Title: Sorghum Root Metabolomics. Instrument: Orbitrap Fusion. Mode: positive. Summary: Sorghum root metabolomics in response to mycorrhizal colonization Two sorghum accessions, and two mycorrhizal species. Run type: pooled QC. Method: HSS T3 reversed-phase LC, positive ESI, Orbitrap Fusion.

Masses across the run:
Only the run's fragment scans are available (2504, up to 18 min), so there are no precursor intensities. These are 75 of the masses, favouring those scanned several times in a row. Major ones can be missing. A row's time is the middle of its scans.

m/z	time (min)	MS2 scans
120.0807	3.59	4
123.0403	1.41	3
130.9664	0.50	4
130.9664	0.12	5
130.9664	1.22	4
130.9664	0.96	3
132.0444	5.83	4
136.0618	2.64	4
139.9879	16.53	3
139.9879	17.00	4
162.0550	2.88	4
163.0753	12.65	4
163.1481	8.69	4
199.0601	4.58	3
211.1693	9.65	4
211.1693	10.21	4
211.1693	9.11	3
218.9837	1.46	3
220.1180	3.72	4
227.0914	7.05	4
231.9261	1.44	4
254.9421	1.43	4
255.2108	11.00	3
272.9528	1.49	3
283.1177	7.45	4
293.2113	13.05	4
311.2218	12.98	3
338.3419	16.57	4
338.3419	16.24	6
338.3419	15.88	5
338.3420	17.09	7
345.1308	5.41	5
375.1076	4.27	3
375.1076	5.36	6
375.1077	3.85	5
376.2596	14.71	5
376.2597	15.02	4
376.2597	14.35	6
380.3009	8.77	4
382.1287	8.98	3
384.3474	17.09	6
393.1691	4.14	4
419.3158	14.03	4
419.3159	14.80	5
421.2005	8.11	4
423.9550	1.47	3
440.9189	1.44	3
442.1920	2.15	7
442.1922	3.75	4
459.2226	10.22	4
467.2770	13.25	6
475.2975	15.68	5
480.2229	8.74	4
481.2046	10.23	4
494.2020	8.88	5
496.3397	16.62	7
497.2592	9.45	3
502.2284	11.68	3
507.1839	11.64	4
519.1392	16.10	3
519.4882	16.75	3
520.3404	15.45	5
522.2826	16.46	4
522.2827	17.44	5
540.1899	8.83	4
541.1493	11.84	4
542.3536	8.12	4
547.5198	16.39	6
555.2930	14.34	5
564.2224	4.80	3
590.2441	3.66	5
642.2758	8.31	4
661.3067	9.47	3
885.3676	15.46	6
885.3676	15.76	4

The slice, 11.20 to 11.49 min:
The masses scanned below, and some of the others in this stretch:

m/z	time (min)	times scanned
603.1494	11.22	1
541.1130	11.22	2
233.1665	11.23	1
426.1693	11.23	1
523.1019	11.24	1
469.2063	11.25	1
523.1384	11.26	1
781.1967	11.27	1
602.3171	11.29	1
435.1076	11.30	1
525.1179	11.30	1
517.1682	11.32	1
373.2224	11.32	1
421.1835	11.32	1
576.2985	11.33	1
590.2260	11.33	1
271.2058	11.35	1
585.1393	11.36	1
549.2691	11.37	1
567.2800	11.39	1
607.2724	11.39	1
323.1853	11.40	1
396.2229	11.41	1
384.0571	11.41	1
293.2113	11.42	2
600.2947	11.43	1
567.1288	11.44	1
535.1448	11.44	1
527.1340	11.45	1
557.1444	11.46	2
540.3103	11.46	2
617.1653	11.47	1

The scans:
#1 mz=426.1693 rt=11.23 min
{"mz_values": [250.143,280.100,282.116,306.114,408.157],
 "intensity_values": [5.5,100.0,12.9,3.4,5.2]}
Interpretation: Tentative composition C19H28N3O6S+.
Peaks: 250.143 C14H20NO3+ loss of C5H8N2O3S | 280.100 C14H18NO3S+ loss of C5H10N2O3 | 408.157 C19H26N3O5S+ loss of H2O
Ranked candidates for C19H27N3O6S [M+H]+: NC(CCC(=O)NC(CSCCCc1ccccc1)C(=O)NCC(=O)O)C(=O)O (0.18) | something else (0.82)

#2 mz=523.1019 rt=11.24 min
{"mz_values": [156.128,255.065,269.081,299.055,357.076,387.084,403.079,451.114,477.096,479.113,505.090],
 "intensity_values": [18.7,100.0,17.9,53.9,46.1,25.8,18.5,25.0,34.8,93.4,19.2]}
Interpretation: Tentative composition C30H19O9+.

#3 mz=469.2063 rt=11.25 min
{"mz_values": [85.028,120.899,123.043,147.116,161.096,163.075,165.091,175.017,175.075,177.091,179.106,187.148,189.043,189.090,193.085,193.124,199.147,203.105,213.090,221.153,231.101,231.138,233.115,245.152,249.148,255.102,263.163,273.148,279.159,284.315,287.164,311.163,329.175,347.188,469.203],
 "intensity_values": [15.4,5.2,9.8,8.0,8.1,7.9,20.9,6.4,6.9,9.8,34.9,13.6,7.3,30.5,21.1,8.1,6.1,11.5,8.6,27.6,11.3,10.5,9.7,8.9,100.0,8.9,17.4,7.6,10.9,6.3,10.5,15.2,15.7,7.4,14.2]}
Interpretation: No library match. No formula scored well. By mass alone: 165.091 C10H13O2+, 147.116 C11H15+, 85.028 C4H5O2+.

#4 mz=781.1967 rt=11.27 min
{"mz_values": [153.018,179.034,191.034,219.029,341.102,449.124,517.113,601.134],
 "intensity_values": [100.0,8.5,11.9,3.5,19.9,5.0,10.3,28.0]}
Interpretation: Tentative composition C38H37O18+.
Peaks: 153.018 C7H5O4+ | 179.034 C9H7O4+ | 191.034 C10H7O4+ | 517.113 C28H21O10+

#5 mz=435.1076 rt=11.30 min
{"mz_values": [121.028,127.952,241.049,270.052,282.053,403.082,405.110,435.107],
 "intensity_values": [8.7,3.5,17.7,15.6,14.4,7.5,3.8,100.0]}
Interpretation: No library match. Candidate ion formulas, none certain: C19H24NaO8S+, score 0.09.

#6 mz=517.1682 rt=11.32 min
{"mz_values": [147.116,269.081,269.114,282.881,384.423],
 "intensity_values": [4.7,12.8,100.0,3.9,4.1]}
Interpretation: Tentative composition C24H30NaO11+.
Peaks: 147.116 C11H15+ | 269.114 C15H18NaO3+

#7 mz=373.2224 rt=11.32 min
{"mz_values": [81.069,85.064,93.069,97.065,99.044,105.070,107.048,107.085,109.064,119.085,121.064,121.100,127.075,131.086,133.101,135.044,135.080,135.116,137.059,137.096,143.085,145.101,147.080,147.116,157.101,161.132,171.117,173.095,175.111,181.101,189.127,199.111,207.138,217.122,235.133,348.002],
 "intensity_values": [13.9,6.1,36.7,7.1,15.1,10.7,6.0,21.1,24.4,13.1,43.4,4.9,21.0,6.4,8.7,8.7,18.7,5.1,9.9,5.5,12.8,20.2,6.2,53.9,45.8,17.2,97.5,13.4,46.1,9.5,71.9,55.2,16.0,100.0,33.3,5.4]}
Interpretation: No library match. Candidate ion formulas, none certain: C19H33O7+, score 0.70. If right, neutral C19H32O7, [M+H]+. Under C19H33O7+: assigned product ions: 207.138 C13H19O2+, 199.111 C14H15O+, 189.127 C13H17O+, 181.101 C14H13+, 175.111 C12H15O+, 173.095 C12H13O+, 171.117 C13H15+, 161.132 C12H17+, 157.101 C12H13+, 147.116 C11H15+, 147.080 C10H11O+, 145.101 C11H13+, 143.085 C11H11+, 137.096 C9H13O+, 137.059 C8H9O2+, 135.116 C10H15+, 135.080 C9H11O+, 135.044 C8H7O2+, 133.101 C10H13+, 131.086 C10H11+, 127.075 C7H11O2+, 121.100 C9H13+, 121.064 C8H9O+, 119.085 C9H11+, 109.064 C7H9O+, 107.085 C8H11+, 107.048 C7H7O+, 105.070 C8H9+, 99.044 C5H7O2+, 97.065 C6H9O+, 93.069 C7H9+, 85.064 C5H9O+, 81.069 C6H9+.

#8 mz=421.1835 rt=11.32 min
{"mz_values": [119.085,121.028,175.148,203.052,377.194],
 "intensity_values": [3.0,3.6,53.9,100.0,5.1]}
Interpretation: C20H30NaO8+; most likely C20H30O8 as [M+Na]+. No structure assigned.
Peaks: 175.148 C13H19+ | 203.052 C6H12NaO6+

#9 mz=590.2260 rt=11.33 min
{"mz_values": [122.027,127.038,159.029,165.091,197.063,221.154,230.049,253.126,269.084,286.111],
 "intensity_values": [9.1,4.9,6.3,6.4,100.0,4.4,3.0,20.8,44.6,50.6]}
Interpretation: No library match. No formula scored well. By mass alone: 165.091 C10H13O2+, 159.029 C6H7O5+.

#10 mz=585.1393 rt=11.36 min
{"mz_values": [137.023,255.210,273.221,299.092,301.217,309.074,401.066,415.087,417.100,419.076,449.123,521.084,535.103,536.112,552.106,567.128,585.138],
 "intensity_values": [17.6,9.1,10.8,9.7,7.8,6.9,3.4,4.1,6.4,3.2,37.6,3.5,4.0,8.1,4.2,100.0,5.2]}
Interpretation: Tentative composition C32H25O11+.
Peaks: 137.023 C7H5O3+ | 309.074 C18H13O5+ | 449.123 C25H21O8+ loss of C7H4O3 | 567.128 C32H23O10+ loss of H2O | 585.138 C32H25O11+ precursor

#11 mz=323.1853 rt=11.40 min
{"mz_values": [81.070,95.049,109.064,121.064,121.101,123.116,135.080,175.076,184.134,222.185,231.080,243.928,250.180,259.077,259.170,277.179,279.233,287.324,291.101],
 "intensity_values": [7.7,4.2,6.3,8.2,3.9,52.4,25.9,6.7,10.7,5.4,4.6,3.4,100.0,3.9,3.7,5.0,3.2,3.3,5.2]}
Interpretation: Ion formula C18H27O5+; adduct and structure open. This scan alone may not settle the call. Some main peaks are unassigned, so the spectrum may be mixed.

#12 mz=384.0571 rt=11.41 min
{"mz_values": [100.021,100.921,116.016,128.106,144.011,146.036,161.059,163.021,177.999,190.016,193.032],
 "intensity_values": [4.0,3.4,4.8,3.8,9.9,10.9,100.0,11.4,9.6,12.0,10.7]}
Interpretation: Tentative composition C16H18NO6S2+.
Peaks: 100.021 C4H6NS+ | 116.016 C4H6NOS+ | 144.011 C5H6NO2S+ | 146.036 C9H6O2+• | 161.059 C10H9O2+ | 163.021 C9H7OS+ | 177.999 C5H8NO2S2+ | 190.016 C6H8NO4S+ loss of C10H10O2S | 193.032 C10H9O2S+ loss of C6H9NO4S

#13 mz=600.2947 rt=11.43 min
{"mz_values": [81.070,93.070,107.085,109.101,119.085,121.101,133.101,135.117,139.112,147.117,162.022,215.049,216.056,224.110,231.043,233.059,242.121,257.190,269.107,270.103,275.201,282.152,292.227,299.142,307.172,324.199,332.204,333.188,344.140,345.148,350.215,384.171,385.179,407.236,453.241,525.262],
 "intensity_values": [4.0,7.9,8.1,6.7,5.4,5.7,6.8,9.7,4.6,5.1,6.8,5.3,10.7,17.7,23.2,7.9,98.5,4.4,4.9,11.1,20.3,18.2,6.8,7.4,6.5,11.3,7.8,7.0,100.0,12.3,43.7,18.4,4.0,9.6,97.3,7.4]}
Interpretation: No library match. No formula scored well. By mass alone: 147.117 C11H15+, 135.117 C10H15+, 133.101 C10H13+, 121.101 C9H13+, 119.085 C9H11+, 109.101 C8H13+, 107.085 C8H11+, 93.070 C7H9+.

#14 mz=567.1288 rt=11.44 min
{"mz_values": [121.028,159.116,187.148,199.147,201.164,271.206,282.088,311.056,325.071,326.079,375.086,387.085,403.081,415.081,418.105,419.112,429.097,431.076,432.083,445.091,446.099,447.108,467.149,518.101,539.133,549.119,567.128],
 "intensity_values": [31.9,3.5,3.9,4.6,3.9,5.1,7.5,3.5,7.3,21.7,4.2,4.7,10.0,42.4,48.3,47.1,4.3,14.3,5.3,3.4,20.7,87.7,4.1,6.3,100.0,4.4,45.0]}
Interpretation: C32H23O10+; most likely C32H22O10 as [M+H]+. No structure assigned.
Peaks: 121.028 C7H5O2+ | 325.071 C18H13O6+ | 387.085 C23H15O6+ loss of C9H8O4 | 415.081 C24H15O7+ loss of C8H8O3 | 418.105 C24H18O7+• | 431.076 C24H15O8+ loss of C8H8O2 | 446.099 C25H18O8+• | 467.149 C29H23O6+ loss of C3O4 | 539.133 C31H23O9+ loss of CO | 567.128 C32H23O10+ precursor

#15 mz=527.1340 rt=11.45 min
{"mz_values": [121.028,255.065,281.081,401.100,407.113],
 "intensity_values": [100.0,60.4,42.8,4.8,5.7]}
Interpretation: Tentative composition C30H23O9+.
Peaks: 121.028 C7H5O2+ | 255.065 C15H11O4+ | 281.081 C17H13O4+ | 401.100 C24H17O6+ loss of C6H6O3

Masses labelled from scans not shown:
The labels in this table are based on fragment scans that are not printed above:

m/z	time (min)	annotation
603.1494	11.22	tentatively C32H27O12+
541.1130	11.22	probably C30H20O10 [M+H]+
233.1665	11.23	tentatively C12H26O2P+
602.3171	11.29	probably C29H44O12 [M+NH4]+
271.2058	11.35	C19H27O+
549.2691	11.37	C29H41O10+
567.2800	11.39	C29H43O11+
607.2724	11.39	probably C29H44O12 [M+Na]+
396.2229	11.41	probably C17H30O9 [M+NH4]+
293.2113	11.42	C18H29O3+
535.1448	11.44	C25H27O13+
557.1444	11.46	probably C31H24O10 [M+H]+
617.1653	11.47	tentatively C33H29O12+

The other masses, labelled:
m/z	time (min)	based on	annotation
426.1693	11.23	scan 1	tentatively C19H28N3O6S+
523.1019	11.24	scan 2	tentatively C30H19O9+
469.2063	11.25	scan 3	not assigned
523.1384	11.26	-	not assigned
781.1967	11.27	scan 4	tentatively C38H37O18+
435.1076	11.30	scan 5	not assigned
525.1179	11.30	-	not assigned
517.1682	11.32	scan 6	tentatively C24H30NaO11+
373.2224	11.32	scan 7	not assigned
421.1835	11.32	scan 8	probably C20H30O8 [M+Na]+
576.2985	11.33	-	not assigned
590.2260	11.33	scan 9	not assigned
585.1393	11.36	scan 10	tentatively C32H25O11+
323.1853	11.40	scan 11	probably C18H27O5+ (the spectrum may be mixed)
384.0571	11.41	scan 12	tentatively C16H18NO6S2+
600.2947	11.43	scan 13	not assigned
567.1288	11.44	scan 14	probably C32H22O10 [M+H]+
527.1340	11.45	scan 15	tentatively C30H23O9+
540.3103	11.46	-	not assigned